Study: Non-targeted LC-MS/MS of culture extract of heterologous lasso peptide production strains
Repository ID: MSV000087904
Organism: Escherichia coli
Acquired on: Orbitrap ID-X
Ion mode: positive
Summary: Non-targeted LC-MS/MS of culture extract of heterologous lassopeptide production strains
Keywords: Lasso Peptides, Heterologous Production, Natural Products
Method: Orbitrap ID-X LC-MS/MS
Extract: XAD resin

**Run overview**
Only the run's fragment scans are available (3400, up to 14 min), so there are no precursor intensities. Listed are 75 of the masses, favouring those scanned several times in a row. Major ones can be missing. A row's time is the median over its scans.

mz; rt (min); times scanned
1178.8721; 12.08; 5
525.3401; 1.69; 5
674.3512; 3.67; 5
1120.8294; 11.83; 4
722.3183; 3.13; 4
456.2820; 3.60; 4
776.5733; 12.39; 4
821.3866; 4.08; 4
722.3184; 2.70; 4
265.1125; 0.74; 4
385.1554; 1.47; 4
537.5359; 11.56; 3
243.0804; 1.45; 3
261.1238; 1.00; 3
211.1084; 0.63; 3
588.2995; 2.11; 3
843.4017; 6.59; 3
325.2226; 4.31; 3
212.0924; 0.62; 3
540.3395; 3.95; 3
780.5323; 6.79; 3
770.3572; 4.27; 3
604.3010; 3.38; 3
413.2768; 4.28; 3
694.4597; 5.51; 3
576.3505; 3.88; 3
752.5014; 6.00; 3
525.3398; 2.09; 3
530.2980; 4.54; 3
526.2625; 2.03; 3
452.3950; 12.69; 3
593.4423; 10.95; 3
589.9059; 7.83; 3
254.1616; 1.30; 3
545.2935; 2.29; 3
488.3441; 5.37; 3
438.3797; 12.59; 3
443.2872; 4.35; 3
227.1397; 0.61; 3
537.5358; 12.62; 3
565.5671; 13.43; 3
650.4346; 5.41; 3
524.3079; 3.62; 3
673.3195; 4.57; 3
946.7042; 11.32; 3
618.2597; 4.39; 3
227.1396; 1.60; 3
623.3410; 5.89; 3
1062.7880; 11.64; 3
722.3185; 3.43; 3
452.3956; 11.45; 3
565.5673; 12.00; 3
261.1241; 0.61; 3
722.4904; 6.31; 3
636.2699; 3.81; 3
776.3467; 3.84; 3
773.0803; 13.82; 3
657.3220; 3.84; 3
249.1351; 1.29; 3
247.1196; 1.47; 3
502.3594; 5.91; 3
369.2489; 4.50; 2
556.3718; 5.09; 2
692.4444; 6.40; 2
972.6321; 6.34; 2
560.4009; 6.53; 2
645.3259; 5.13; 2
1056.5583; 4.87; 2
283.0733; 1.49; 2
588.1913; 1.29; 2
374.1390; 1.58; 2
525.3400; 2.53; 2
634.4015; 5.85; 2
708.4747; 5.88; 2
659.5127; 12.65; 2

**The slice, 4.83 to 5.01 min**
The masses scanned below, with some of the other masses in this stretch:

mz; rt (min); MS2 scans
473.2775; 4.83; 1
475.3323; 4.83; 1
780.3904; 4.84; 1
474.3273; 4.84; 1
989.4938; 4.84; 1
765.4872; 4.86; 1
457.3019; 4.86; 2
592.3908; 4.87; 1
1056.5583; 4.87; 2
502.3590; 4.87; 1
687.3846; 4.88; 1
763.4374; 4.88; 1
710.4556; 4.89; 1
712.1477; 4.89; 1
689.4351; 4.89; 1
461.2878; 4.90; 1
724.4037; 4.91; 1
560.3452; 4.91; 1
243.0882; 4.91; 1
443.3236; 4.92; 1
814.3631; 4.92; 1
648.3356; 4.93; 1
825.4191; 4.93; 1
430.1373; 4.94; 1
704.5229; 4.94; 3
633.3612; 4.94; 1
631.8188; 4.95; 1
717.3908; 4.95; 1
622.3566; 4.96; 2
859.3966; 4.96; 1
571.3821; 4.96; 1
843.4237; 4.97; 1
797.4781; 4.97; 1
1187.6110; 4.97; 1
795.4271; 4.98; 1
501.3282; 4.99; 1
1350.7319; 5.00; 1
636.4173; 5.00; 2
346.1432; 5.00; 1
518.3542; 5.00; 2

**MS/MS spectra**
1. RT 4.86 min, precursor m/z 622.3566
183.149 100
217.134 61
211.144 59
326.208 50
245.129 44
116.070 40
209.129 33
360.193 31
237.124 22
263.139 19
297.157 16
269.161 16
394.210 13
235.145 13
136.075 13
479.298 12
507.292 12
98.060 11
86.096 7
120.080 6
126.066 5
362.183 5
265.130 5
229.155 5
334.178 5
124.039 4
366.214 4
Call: Best ion formula, uncertain: C29H48N7O8+. Another ion of the same compound would help confirm this. Estimated probability 0.73.
Peak formulas, by exact mass: 86.096 = C5H12N+ | 98.060 = C5H8NO+ | 116.070 = C5H10NO2+ | 120.080 = C8H10N+ | 126.066 = C5H8N3O+ | 136.075 = C8H10NO+ | 183.149 = C10H19N2O+ | 209.129 = C11H17N2O2+ | 211.144 = C11H19N2O2+ | 217.134 = C13H17N2O+ | 229.155 = C11H21N2O3+ | 235.145 = C13H19N2O2+ | 237.124 = C12H17N2O3+ | 245.129 = C14H17N2O2+ | 263.139 = C14H19N2O3+ | 265.130 = C12H17N4O3+ | 269.161 = C12H21N4O3+ | 297.157 = C13H21N4O4+ | 360.193 = C19H26N3O4+ | 362.183 = C17H24N5O4+ | 479.298 = C23H39N6O5+ | 507.292 = C24H39N6O6+

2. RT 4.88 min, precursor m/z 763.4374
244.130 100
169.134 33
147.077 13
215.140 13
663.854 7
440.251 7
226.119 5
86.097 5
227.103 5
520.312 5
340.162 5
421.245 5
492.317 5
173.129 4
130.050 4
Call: C36H59N8O10+; most likely C36H58N8O10 as [M+H]+. No structure assigned. Estimated probability 0.70.
Peak formulas, by exact mass: 86.097 = C5H12N+ | 130.050 = C5H8NO3+ | 147.077 = C5H11N2O3+ | 169.134 = C9H17N2O+ | 173.129 = C8H17N2O2+ | 215.140 = C10H19N2O3+ | 226.119 = C10H16N3O3+ | 227.103 = C10H15N2O4+ | 340.162 = C14H22N5O5+ | 440.251 = C20H34N5O6+

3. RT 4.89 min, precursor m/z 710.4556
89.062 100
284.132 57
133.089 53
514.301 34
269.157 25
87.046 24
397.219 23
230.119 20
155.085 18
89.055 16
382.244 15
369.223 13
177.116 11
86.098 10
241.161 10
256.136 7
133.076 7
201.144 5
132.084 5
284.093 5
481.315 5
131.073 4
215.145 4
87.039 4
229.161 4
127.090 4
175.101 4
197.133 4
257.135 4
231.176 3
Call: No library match. No formula scored well. Small ions: 155.085 C12H11+.

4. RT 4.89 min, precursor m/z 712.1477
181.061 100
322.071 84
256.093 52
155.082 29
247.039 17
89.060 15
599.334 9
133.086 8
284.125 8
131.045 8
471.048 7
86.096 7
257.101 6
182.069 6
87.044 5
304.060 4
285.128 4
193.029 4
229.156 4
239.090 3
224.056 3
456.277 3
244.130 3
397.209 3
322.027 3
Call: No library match. No formula scored well. Small ions: 155.082 C7H11N2O2+, 89.060 C4H9O2+, 87.044 C4H7O2+, 86.096 C5H12N+. Often a marker: 89.060 (polyethylene glycol unit); isomers are possible.

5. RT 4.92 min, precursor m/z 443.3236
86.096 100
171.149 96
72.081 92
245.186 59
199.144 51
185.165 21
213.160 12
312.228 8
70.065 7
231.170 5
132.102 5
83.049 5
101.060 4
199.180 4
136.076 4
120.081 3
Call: C22H43N4O5+; most likely C22H42N4O5 as [M+H]+. No structure assigned. Estimated probability 1.00.
Peak formulas, by exact mass: 70.065 = C4H8N+ | 72.081 = C4H10N+ | 83.049 = C5H7O+ | 86.096 = C5H12N+ | 132.102 = C6H14NO2+ | 171.149 = C9H19N2O+ | 185.165 = C10H21N2O+ | 199.144 = C10H19N2O2+ | 213.160 = C11H21N2O2+ | 231.170 = C11H23N2O3+ | 245.186 = C12H25N2O3+ | 312.228 = C16H30N3O3+

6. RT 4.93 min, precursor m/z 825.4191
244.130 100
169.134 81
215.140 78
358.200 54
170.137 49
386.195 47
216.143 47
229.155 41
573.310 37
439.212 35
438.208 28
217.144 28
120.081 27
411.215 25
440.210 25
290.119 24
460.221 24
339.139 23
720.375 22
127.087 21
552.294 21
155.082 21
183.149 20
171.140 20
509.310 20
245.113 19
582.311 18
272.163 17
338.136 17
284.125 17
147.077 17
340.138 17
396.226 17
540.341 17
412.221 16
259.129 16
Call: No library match. No formula scored well. Small ions: 169.134 C9H17N2O+, 147.077 C5H11N2O3+, 127.087 C6H11N2O+, 120.081 C8H10N+. Often a marker: 120.081 (phenylalanine immonium); isomers are possible.

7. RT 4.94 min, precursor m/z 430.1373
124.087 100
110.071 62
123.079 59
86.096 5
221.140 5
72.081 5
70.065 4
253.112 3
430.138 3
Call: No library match. Candidate ion formulas, none certain: C20H24N5O2S2+, score 0.47. Small ions: 124.087 C6H10N3+, 110.071 C5H8N3+, 86.096 C5H12N+. Often a marker: 110.071 (histidine immonium); isomers are possible.

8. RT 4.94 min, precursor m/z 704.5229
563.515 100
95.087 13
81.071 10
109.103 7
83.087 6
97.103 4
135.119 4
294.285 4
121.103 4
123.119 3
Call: Ion formula C38H75NO8P+; adduct and structure open. Estimated probability 0.91. Class: Glycerophospholipids.
Peak formulas, by exact mass: 563.515 = C33H72O4P+

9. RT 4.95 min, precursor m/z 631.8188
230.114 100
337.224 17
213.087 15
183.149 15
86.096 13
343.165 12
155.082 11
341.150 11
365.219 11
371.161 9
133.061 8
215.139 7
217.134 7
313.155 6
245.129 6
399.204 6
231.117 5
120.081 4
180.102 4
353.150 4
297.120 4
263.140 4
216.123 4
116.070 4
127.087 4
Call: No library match. No formula scored well. Small ions: 155.082 C7H11N2O2+, 86.096 C5H12N+.

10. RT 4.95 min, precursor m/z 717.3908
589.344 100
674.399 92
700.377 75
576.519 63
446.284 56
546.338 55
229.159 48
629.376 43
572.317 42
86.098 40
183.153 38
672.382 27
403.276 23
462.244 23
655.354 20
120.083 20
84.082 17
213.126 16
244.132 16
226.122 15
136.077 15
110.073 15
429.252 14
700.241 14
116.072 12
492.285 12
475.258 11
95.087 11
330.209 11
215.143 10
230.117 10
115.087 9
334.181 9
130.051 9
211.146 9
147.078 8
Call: C32H54N8NaO9+; most likely C32H54N8O9 as [M+Na]+. No structure assigned. Estimated probability 0.90. Class: Polypeptides. Another ion of the same compound would help confirm this.
Peak formulas, by exact mass: 84.082 = C5H10N+ | 115.087 = C5H11N2O+ | 147.078 = C8H12NaO+ | 213.126 = C13H18NaO+ | 215.143 = C15H19O+ | 229.159 = C16H21O+ | 230.117 = C12H14N4O+• | 244.132 = C13H16N4O+• | 330.209 = C9H28N7O6+ | 429.252 = C26H34N2NaO2+

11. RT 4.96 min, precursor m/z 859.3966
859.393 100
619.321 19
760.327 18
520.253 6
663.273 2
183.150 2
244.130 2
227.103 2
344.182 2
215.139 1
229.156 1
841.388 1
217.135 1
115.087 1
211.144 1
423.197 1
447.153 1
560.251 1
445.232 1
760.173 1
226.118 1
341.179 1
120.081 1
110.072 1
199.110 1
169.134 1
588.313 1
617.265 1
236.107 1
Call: C38H60KN8O12+; most likely C38H60N8O12 as [M+K]+. No structure assigned. Another ion of the same compound would help confirm this. Estimated probability 0.71.
Peak formulas, by exact mass: 115.087 = C5H11N2O+ | 183.150 = C10H19N2O+ | 211.144 = C11H19N2O2+ | 217.135 = C13H22K+ | 760.327 = C33H51KN7O11+ (loss of C5H9NO) | 841.388 = C38H58KN8O11+ (loss of H2O) | 859.393 = C38H60KN8O12+ (precursor)

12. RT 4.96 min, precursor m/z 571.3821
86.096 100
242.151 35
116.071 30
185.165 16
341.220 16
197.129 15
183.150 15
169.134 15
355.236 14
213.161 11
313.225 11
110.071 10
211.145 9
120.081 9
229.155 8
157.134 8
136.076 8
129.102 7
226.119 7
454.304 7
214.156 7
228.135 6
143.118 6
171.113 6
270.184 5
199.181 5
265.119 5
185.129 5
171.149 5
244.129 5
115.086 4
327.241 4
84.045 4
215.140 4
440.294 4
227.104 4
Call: Best ion formula, uncertain: C27H51N6O7+. Estimated probability 0.57.
Possible structures for C27H50N6O7 [M+H]+ (probability): CCC(C)C(N)C(=O)NC(C(=O)NC(CCC(N)=O)C(=O)NC(C(=O)NC(C(=O)O)C(C)C)C(C)CC)C(C)C (in silico): 0.05 | CCC(C)C(N)C(=O)NC(C(=O)NCC(=O)NC(C)C(=O)NC(C(=O)NC(C(=O)O)C(C)C)C(C)C)C(C)CC: 0.05 | other: 0.90
Peak formulas, by exact mass: 86.096 = C5H12N+ | 110.071 = C5H8N3+ | 115.086 = C5H11N2O+ | 116.071 = C5H10NO2+ | 120.081 = C8H10N+ | 129.102 = C6H13N2O+ | 136.076 = C8H10NO+ | 143.118 = C7H15N2O+ | 157.134 = C8H17N2O+ | 169.134 = C9H17N2O+ | 171.113 = C8H15N2O2+ | 171.149 = C9H19N2O+ | 183.150 = C10H19N2O+ | 185.129 = C9H17N2O2+ | 185.165 = C10H21N2O+ | 197.129 = C10H17N2O2+ | 199.181 = C11H23N2O+ | 211.145 = C11H19N2O2+ | 213.161 = C11H21N2O2+ | 214.156 = C10H20N3O2+ | 226.119 = C10H16N3O3+ | 228.135 = C10H18N3O3+ | 229.155 = C11H21N2O3+ | 242.151 = C11H20N3O3+ | 244.129 = C10H18N3O4+ | 341.220 = C16H29N4O4+ | 355.236 = C19H33NO5+•

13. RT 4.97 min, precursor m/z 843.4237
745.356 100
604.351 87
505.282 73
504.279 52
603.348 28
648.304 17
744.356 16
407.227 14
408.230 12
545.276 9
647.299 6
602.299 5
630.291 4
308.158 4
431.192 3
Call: Comes out with scan 11, and the two masses fit one molecule, C38H60N8O12, as [M+K]+ there and [M+Na]+ here. That would make the ion C38H60N8NaO12+.

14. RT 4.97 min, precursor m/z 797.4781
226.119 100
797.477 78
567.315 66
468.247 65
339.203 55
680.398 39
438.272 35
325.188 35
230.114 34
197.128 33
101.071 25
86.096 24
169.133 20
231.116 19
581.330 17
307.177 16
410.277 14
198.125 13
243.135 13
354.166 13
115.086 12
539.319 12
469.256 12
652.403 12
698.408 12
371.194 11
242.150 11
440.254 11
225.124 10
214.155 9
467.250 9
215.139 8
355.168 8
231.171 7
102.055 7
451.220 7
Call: C37H65N8O11+; most likely C37H64N8O11 as [M+H]+. No structure assigned. Estimated probability 0.83.
Peak formulas, by exact mass: 86.096 = C5H12N+ | 101.071 = C4H9N2O+ | 102.055 = C4H8NO2+ | 115.086 = C5H11N2O+ | 169.133 = C9H17N2O+ | 197.128 = C10H17N2O2+ | 198.125 = C9H16N3O2+ | 214.155 = C10H20N3O2+ | 215.139 = C10H19N2O3+ | 225.124 = C11H17N2O3+ | 226.119 = C10H16N3O3+ | 230.114 = C9H16N3O4+ | 231.171 = C11H23N2O3+ | 242.150 = C11H20N3O3+ | 307.177 = C15H23N4O3+ | 410.277 = C20H36N5O4+ | 438.272 = C21H36N5O5+ | 440.254 = C25H34N3O4+ | 469.256 = C23H37N2O8+ | 698.408 = C32H56N7O10+ (loss of C5H9NO) | 797.477 = C37H65N8O11+ (precursor)

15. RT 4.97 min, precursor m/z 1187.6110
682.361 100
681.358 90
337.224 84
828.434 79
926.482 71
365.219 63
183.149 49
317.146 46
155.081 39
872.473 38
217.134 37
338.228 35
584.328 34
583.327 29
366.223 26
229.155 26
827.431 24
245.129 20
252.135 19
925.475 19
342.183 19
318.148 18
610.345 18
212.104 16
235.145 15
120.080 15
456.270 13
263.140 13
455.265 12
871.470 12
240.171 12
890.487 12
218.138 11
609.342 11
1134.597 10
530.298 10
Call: C58H83N12O15+; most likely C58H82N12O15 as [M+H]+. No structure assigned. This scan alone may not settle the call. Estimated probability 0.75.
Peak formulas, by exact mass: 120.080 = C8H10N+ | 155.081 = C7H11N2O2+ | 183.149 = C10H19N2O+ | 212.104 = C9H14N3O3+ | 217.134 = C13H17N2O+ | 229.155 = C11H21N2O3+ | 235.145 = C13H19N2O2+ | 240.171 = C12H22N3O2+ | 245.129 = C14H17N2O2+ | 252.135 = C12H18N3O3+ | 263.140 = C14H19N2O3+ | 337.224 = C17H29N4O3+ | 1134.597 = C56H82N10O15+•

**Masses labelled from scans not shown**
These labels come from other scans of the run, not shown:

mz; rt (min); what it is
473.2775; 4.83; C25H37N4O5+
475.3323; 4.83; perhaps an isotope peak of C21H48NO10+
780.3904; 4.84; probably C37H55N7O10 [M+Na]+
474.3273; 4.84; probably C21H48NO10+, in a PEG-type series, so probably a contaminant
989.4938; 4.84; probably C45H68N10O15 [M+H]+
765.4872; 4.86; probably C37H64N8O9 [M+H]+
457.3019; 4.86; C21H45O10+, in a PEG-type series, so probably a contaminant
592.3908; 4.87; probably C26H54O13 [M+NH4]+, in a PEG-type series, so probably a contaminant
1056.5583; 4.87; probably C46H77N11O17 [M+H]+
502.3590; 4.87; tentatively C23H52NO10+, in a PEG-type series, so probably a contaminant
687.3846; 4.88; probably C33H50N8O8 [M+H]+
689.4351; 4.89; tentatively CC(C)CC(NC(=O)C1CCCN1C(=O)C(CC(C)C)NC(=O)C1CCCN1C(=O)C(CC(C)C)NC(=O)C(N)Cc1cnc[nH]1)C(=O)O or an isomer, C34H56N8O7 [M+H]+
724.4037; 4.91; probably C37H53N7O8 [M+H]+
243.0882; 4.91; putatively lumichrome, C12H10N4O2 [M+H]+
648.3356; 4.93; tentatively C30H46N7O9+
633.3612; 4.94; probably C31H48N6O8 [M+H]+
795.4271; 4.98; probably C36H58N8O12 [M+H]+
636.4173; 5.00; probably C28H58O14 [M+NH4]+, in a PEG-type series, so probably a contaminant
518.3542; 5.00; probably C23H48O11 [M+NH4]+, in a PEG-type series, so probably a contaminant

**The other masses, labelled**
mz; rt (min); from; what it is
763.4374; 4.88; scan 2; probably C36H58N8O10 [M+H]+
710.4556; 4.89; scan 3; unknown
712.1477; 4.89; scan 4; unknown
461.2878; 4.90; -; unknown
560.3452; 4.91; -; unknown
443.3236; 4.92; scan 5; probably C22H42N4O5 [M+H]+
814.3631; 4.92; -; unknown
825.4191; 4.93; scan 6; unknown
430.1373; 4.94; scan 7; unknown
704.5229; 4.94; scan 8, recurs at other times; C38H75NO8P+ (perhaps background, or a peak's tail)
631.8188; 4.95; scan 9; unknown
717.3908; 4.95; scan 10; probably C32H54N8O9 [M+Na]+
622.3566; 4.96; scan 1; tentatively C29H48N7O8+
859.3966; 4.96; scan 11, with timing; probably [M+K]+ of the molecule that gives 843.4237 (C38H60N8O12)
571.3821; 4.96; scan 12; tentatively C27H51N6O7+
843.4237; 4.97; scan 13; probably C38H60N8O12 [M+Na]+
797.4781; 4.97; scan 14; probably C37H64N8O11 [M+H]+
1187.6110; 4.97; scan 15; probably C58H82N12O15 [M+H]+
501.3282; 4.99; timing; probably [M+H]+ of the molecule that gives 518.3542 (C23H48O11), in a PEG-type series, so probably a contaminant
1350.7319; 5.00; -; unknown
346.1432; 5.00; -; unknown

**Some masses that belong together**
- At 4.97 min, 2 masses probably come from one molecule, C38H60N8O12: 843.4237 [M+Na]+ and 859.3966 [M+K]+.
- At 5.00 min, 2 masses probably come from one molecule, C23H48O11, in a PEG-type series, so probably a contaminant: 518.3542 [M+NH4]+ and 501.3282 [M+H]+.